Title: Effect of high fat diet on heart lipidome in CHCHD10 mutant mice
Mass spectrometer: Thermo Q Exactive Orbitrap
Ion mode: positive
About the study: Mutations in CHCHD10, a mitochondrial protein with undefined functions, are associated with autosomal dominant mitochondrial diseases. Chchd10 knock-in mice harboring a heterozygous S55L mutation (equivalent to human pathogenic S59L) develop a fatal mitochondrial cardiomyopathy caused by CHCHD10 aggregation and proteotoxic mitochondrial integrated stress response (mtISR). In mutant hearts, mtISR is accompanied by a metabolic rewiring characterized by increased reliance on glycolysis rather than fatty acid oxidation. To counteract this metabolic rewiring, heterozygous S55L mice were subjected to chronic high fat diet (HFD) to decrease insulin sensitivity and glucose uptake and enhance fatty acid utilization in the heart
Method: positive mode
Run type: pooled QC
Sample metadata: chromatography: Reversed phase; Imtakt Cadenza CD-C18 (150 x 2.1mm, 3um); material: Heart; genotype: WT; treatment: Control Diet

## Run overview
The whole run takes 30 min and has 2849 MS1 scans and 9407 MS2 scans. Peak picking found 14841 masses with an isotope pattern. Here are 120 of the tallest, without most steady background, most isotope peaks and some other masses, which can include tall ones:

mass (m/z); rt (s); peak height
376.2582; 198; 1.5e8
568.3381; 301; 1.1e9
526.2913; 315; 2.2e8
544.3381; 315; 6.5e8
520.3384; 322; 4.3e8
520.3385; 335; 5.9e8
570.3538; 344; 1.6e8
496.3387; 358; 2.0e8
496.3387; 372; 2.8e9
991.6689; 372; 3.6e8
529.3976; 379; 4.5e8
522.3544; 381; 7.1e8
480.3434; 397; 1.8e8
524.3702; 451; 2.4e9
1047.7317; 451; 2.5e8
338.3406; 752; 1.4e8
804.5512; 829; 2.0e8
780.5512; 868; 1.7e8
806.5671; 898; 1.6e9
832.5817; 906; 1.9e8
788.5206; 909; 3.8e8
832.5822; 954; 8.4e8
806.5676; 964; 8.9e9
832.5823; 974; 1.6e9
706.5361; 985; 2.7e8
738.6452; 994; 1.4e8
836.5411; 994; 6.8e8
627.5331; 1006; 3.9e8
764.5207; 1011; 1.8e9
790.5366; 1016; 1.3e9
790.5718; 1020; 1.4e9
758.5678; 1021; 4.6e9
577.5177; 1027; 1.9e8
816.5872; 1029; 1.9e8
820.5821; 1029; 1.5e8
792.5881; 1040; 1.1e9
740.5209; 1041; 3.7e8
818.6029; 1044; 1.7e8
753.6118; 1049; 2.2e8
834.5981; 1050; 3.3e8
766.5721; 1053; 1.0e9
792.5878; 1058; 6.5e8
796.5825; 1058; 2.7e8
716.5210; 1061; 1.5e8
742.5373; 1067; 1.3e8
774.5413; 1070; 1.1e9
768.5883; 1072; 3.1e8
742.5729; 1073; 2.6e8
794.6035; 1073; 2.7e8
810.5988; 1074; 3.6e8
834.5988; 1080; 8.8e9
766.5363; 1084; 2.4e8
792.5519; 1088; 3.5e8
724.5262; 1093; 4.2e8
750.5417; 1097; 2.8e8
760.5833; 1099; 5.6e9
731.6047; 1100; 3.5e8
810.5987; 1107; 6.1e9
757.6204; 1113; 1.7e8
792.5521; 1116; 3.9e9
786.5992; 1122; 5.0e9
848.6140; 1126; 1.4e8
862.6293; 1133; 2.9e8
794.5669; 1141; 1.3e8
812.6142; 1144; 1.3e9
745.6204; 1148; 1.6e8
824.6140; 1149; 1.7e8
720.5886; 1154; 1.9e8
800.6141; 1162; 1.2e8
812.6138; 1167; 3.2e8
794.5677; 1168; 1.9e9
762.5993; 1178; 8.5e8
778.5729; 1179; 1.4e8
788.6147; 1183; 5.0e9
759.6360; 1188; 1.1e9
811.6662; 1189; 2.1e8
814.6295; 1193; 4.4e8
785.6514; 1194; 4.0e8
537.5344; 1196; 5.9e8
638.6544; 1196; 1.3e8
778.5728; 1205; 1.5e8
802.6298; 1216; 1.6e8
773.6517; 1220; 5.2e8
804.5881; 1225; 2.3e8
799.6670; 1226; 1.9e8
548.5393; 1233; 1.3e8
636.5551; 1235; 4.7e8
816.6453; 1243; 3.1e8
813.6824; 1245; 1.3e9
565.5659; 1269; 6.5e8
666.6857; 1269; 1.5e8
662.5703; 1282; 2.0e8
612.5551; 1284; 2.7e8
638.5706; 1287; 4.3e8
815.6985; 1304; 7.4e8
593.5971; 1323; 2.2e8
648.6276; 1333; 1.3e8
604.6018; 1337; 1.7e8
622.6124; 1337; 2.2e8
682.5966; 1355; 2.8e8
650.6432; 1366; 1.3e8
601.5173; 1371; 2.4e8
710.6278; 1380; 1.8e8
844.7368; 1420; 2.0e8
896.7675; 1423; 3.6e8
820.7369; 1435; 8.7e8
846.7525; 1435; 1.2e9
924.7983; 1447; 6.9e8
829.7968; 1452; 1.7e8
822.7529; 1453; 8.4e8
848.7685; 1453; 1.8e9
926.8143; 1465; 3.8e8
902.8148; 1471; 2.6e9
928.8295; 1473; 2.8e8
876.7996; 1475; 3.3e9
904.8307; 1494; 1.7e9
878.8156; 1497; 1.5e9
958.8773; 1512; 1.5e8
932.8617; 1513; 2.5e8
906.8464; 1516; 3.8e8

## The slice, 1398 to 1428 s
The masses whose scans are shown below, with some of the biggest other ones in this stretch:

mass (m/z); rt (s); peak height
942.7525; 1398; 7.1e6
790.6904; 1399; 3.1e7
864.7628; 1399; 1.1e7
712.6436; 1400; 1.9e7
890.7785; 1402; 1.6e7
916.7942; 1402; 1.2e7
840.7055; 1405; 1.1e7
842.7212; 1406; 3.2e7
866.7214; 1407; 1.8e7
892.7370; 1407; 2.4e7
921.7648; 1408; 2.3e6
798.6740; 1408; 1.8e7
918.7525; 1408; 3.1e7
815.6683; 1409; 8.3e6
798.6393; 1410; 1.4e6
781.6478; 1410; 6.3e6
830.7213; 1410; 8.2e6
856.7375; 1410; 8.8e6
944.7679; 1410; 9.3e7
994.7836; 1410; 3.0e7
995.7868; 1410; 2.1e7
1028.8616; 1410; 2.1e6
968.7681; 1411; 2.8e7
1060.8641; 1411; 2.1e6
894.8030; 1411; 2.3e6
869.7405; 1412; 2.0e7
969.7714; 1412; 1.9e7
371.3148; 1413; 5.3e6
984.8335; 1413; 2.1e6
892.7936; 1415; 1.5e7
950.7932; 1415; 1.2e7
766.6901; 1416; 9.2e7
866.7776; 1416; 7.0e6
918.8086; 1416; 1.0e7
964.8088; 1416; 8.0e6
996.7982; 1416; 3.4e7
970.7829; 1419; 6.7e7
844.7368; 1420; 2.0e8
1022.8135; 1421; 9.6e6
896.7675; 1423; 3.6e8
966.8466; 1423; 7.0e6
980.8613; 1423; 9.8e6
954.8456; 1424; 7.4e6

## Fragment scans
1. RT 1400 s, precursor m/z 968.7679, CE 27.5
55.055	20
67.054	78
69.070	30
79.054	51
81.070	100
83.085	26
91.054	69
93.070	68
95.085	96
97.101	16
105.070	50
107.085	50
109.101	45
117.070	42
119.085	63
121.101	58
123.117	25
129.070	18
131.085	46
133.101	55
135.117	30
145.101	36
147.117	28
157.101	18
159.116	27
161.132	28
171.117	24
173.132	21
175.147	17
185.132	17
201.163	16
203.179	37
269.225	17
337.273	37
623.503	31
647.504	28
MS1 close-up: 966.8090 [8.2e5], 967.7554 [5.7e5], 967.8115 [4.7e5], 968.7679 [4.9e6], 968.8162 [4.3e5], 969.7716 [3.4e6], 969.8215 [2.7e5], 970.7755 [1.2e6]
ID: The ion is C63H102NO6+. Class: Glycerolipids.
Peaks:
647.504 C43H67O4+
623.503 C41H67O4+
337.273 C21H37O3+
269.225 C20H29+
203.179 C15H23+
201.163 C15H21+
185.132 C14H17+
175.147 C13H19+
173.132 C13H17+
171.117 C13H15+
161.132 C12H17+
159.116 C12H15+
157.101 C12H13+
147.117 C11H15+
145.101 C11H13+
135.117 C10H15+
133.101 C10H13+
131.085 C10H11+
129.070 C10H9+
123.117 C9H15+
121.101 C9H13+
119.085 C9H11+
117.070 C9H9+
109.101 C8H13+
107.085 C8H11+
105.070 C8H9+
97.101 C7H13+
95.085 C7H11+
93.070 C7H9+
91.054 C7H7+
83.085 C6H11+
81.070 C6H9+
79.054 C6H7+
69.070 C5H9+
67.054 C5H7+
55.055 C4H7+

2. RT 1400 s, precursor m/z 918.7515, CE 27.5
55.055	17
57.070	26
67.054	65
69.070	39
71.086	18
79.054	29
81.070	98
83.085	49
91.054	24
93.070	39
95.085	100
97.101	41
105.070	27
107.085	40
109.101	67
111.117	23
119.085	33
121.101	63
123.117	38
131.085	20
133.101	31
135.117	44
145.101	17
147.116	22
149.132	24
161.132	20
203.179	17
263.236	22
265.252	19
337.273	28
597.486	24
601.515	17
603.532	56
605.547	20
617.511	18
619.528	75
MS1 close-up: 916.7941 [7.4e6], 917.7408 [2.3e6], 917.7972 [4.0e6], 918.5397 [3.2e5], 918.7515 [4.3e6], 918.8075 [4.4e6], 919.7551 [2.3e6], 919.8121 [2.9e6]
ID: Best ion formula, uncertain: C59H100NO6+.
Peaks:
619.528 C39H71O5+
617.511 C39H69O5+
603.532 C39H71O4+
597.486 C39H65O4+
337.273 C21H37O3+
265.252 C18H33O+
263.236 C18H31O+
203.179 C15H23+
161.132 C12H17+
149.132 C11H17+
147.116 C11H15+
145.101 C11H13+
135.117 C10H15+
133.101 C10H13+
131.085 C10H11+
123.117 C9H15+
121.101 C9H13+
119.085 C9H11+
111.117 C8H15+
109.101 C8H13+
107.085 C8H11+
105.070 C8H9+
97.101 C7H13+
95.085 C7H11+
93.070 C7H9+
91.054 C7H7+
83.085 C6H11+
81.070 C6H9+
79.054 C6H7+
71.086 C5H11+
69.070 C5H9+
67.054 C5H7+
57.070 C4H9+
55.055 C4H7+

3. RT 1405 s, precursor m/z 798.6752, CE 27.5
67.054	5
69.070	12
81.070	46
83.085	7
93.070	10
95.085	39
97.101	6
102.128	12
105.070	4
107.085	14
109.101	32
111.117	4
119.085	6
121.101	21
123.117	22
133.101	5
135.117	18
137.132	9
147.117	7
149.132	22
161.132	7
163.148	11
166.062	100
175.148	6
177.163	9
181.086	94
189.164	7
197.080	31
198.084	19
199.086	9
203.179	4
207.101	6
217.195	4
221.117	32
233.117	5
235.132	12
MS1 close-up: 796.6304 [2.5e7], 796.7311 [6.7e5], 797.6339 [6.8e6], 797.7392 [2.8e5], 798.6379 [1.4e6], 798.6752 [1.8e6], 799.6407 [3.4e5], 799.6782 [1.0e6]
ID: Small ions: 163.148 C12H19+, 161.132 C12H17+, 149.132 C11H17+, 147.117 C11H15+, 137.132 C10H17+, 135.117 C10H15+, 133.101 C10H13+, 123.117 C9H15+, 121.101 C9H13+, 119.085 C9H11+, 109.101 C8H13+, 107.085 C8H11+, 102.128 C6H16N+, 97.101 C7H13+, 95.085 C7H11+, 93.070 C7H9+, 83.085 C6H11+, 81.070 C6H9+, 69.070 C5H9+.

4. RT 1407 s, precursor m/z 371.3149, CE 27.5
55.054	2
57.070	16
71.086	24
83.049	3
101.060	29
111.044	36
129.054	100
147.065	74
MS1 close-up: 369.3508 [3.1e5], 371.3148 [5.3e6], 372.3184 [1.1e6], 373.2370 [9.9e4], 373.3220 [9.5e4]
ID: [M+H]+ of Di(2-ethylhexyl) adipate (C22H42O4); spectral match. CCCCC(CC)COC(=O)CCCCC(=O)OCC(CC)CCCC Regioisomers cannot be ruled out by MS2.
Peaks:
147.065 C6H11O4+
129.054 C6H9O3+
111.044 C6H7O2+
101.060 C5H9O2+
71.086 C5H11+
57.070 C4H9+ (*CCCC)
55.054 C4H7+

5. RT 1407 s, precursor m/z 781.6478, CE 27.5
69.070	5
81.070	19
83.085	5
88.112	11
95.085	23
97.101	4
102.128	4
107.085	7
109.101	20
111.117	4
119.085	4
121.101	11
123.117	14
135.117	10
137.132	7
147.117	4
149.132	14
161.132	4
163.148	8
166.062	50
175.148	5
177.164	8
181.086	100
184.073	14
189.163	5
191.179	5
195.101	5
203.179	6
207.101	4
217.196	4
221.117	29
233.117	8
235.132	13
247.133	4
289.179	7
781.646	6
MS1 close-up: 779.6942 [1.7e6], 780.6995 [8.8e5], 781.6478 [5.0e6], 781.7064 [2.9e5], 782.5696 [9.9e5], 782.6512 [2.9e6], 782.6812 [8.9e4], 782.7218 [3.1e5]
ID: Small ions: 163.148 C12H19+, 149.132 C11H17+, 137.132 C10H17+, 135.117 C10H15+, 123.117 C9H15+, 121.101 C9H13+, 109.101 C8H13+, 107.085 C8H11+, 95.085 C7H11+, 88.112 C5H14N+, 81.070 C6H9+, 69.070 C5H9+.

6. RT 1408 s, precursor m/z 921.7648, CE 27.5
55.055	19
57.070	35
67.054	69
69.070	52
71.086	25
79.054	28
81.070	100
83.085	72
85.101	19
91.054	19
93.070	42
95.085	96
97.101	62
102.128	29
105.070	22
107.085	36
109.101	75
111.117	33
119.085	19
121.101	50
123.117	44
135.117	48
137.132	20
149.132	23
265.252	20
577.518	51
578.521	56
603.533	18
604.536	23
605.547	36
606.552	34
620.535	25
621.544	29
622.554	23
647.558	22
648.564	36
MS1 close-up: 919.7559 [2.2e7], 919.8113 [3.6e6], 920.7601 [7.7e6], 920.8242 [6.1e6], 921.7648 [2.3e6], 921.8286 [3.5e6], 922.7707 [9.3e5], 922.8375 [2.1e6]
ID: Small ions: 149.132 C11H17+, 137.132 C10H17+, 135.117 C10H15+, 123.117 C9H15+, 121.101 C9H13+, 119.085 C9H11+, 111.117 C8H15+, 109.101 C8H13+, 107.085 C8H11+, 105.070 C8H9+, 102.128 C6H16N+, 97.101 C7H13+, 95.085 C7H11+, 93.070 C7H9+, 91.054 C7H7+, 85.101 C6H13+, 83.085 C6H11+, 81.070 C6H9+, 79.054 C6H7+, 71.086 C5H11+, 69.070 C5H9+, 67.054 C5H7+, 57.070 C4H9+, 55.055 C4H7+. The spectrum may be mixed.

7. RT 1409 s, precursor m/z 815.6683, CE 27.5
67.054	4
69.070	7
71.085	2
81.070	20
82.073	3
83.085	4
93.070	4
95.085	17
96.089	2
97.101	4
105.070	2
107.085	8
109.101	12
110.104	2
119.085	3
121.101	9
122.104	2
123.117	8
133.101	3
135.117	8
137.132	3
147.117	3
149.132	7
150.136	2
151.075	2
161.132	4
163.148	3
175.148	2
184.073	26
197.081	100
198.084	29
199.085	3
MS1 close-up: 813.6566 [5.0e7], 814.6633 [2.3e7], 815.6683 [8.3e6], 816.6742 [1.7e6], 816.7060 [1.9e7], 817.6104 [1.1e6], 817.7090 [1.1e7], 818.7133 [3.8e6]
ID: Small ions: 149.132 C11H17+, 135.117 C10H15+, 123.117 C9H15+, 121.101 C9H13+, 109.101 C8H13+, 107.085 C8H11+, 95.085 C7H11+, 81.070 C6H9+, 69.070 C5H9+.

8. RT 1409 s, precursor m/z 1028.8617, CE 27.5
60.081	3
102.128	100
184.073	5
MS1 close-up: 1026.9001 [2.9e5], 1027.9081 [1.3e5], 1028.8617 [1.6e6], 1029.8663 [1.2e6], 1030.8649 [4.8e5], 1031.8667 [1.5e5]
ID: Best ion formula, uncertain: C67H114NO6+.
Peaks:
102.128 C6H16N+

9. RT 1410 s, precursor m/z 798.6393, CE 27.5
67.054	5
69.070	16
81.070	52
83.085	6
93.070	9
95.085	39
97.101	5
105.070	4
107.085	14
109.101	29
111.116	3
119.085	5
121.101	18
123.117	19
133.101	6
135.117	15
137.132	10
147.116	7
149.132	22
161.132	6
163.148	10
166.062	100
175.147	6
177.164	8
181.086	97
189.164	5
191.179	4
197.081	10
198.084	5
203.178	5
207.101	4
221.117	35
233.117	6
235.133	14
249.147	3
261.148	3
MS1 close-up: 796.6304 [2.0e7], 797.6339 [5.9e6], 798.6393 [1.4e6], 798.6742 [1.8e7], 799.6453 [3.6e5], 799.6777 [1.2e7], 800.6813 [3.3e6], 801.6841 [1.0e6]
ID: Small ions: 163.148 C12H19+, 161.132 C12H17+, 149.132 C11H17+, 147.116 C11H15+, 137.132 C10H17+, 135.117 C10H15+, 133.101 C10H13+, 123.117 C9H15+, 121.101 C9H13+, 109.101 C8H13+, 107.085 C8H11+, 97.101 C7H13+, 95.085 C7H11+, 93.070 C7H9+, 83.085 C6H11+, 81.070 C6H9+, 69.070 C5H9+, 67.054 C5H7+. The spectrum may be mixed.

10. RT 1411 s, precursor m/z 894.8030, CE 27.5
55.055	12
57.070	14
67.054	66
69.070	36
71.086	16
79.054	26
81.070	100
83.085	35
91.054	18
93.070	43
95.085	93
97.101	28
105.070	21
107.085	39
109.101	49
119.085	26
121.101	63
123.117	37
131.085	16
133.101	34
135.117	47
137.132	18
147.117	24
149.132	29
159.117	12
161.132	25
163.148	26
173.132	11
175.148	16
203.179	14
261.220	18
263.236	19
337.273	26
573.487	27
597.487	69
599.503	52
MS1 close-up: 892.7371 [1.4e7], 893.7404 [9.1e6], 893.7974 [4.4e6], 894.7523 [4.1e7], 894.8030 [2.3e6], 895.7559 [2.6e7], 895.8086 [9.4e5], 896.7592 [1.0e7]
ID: Small ions: 173.132 C13H17+, 163.148 C12H19+, 161.132 C12H17+, 159.117 C12H15+, 149.132 C11H17+, 147.117 C11H15+, 137.132 C10H17+, 135.117 C10H15+, 133.101 C10H13+, 131.085 C10H11+, 123.117 C9H15+, 121.101 C9H13+, 119.085 C9H11+, 109.101 C8H13+, 107.085 C8H11+, 105.070 C8H9+, 97.101 C7H13+, 95.085 C7H11+, 93.070 C7H9+, 91.054 C7H7+, 83.085 C6H11+, 81.070 C6H9+, 79.054 C6H7+, 71.086 C5H11+, 69.070 C5H9+, 67.054 C5H7+, 57.070 C4H9+, 55.055 C4H7+. The spectrum may be mixed.

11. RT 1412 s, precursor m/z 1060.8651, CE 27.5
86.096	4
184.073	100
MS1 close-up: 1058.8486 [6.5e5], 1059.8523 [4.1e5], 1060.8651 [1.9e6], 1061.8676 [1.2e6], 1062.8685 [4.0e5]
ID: C64H119NO8P+; most likely C64H118NO8P as [M+H]+. No structure assigned.

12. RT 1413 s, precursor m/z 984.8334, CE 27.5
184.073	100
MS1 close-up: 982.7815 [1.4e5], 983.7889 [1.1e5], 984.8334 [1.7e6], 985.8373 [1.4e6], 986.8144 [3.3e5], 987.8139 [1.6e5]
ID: Tentatively the lipid PC 50:1 (C58H114NO8P, [M+H]+).

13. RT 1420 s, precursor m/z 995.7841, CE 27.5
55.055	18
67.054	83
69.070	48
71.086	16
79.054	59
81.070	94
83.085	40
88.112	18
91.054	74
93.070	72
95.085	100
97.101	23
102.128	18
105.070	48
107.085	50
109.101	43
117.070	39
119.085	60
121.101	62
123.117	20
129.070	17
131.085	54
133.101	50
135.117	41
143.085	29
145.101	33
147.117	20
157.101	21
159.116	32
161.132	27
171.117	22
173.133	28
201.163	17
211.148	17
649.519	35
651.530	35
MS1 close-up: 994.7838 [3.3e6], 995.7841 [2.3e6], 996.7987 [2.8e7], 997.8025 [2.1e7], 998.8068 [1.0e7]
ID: Best ion formula, uncertain: C65H104NO6+.

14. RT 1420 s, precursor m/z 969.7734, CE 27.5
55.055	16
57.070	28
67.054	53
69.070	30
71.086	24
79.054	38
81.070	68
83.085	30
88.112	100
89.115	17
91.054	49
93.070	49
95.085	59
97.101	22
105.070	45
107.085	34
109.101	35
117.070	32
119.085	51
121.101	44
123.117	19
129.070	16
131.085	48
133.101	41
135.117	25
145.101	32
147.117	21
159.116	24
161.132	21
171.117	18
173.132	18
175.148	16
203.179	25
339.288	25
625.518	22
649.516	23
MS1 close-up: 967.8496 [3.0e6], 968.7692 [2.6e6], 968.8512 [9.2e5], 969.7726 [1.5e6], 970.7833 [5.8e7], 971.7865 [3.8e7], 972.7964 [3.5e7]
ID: Best ion formula, uncertain: C63H102NO6+. What was isolated is the M+1 isotope of that ion.

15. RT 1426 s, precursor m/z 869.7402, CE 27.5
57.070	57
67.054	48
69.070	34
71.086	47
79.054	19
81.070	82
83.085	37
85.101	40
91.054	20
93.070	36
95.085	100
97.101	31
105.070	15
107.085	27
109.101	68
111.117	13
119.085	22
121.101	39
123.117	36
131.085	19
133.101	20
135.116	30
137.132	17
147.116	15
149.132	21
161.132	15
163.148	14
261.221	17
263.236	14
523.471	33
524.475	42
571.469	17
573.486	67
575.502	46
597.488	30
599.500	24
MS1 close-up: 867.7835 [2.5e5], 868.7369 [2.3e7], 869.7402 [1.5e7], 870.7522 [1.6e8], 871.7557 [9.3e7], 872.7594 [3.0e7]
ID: Best ion formula, uncertain: C55H98NO6+.

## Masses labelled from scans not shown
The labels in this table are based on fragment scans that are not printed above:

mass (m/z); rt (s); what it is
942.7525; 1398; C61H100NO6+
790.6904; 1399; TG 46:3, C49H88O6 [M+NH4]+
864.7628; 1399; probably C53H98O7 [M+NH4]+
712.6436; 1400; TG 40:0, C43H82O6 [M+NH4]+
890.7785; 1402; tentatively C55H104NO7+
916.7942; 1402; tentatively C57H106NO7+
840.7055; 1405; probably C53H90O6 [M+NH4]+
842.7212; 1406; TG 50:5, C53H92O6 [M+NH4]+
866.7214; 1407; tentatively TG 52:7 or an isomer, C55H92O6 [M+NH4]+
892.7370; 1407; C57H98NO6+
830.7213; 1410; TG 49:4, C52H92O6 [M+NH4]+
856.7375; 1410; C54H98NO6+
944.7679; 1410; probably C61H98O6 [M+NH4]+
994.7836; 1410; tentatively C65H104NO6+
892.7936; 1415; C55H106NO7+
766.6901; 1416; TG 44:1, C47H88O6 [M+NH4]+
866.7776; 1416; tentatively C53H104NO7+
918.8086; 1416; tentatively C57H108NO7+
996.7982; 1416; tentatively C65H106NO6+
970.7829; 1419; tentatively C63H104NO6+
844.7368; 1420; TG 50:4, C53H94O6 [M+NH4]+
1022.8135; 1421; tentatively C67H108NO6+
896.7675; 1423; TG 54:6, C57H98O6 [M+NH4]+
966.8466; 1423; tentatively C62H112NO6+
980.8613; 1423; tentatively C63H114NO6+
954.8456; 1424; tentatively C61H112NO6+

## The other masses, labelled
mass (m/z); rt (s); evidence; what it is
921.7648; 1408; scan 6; not assigned
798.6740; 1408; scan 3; not assigned
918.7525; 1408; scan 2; tentatively C59H100NO6+
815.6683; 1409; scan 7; not assigned
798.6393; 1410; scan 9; not assigned
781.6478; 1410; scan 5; not assigned
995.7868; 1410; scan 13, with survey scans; probably an isotope peak of 994.7836
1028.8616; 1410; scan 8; tentatively C67H114NO6+
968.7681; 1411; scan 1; C63H102NO6+
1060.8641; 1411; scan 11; probably C64H118NO8P [M+H]+
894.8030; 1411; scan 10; not assigned
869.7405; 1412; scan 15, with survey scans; probably an isotope peak of 868.7371
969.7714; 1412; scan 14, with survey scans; probably an isotope peak of 968.7681
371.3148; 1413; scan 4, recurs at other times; putatively Di(2-ethylhexyl) adipate, C22H42O4 [M+H]+, usually a lab contaminant (perhaps background, or a peak's tail)
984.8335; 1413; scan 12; tentatively PC 50:1, C58H114NO8P [M+H]+
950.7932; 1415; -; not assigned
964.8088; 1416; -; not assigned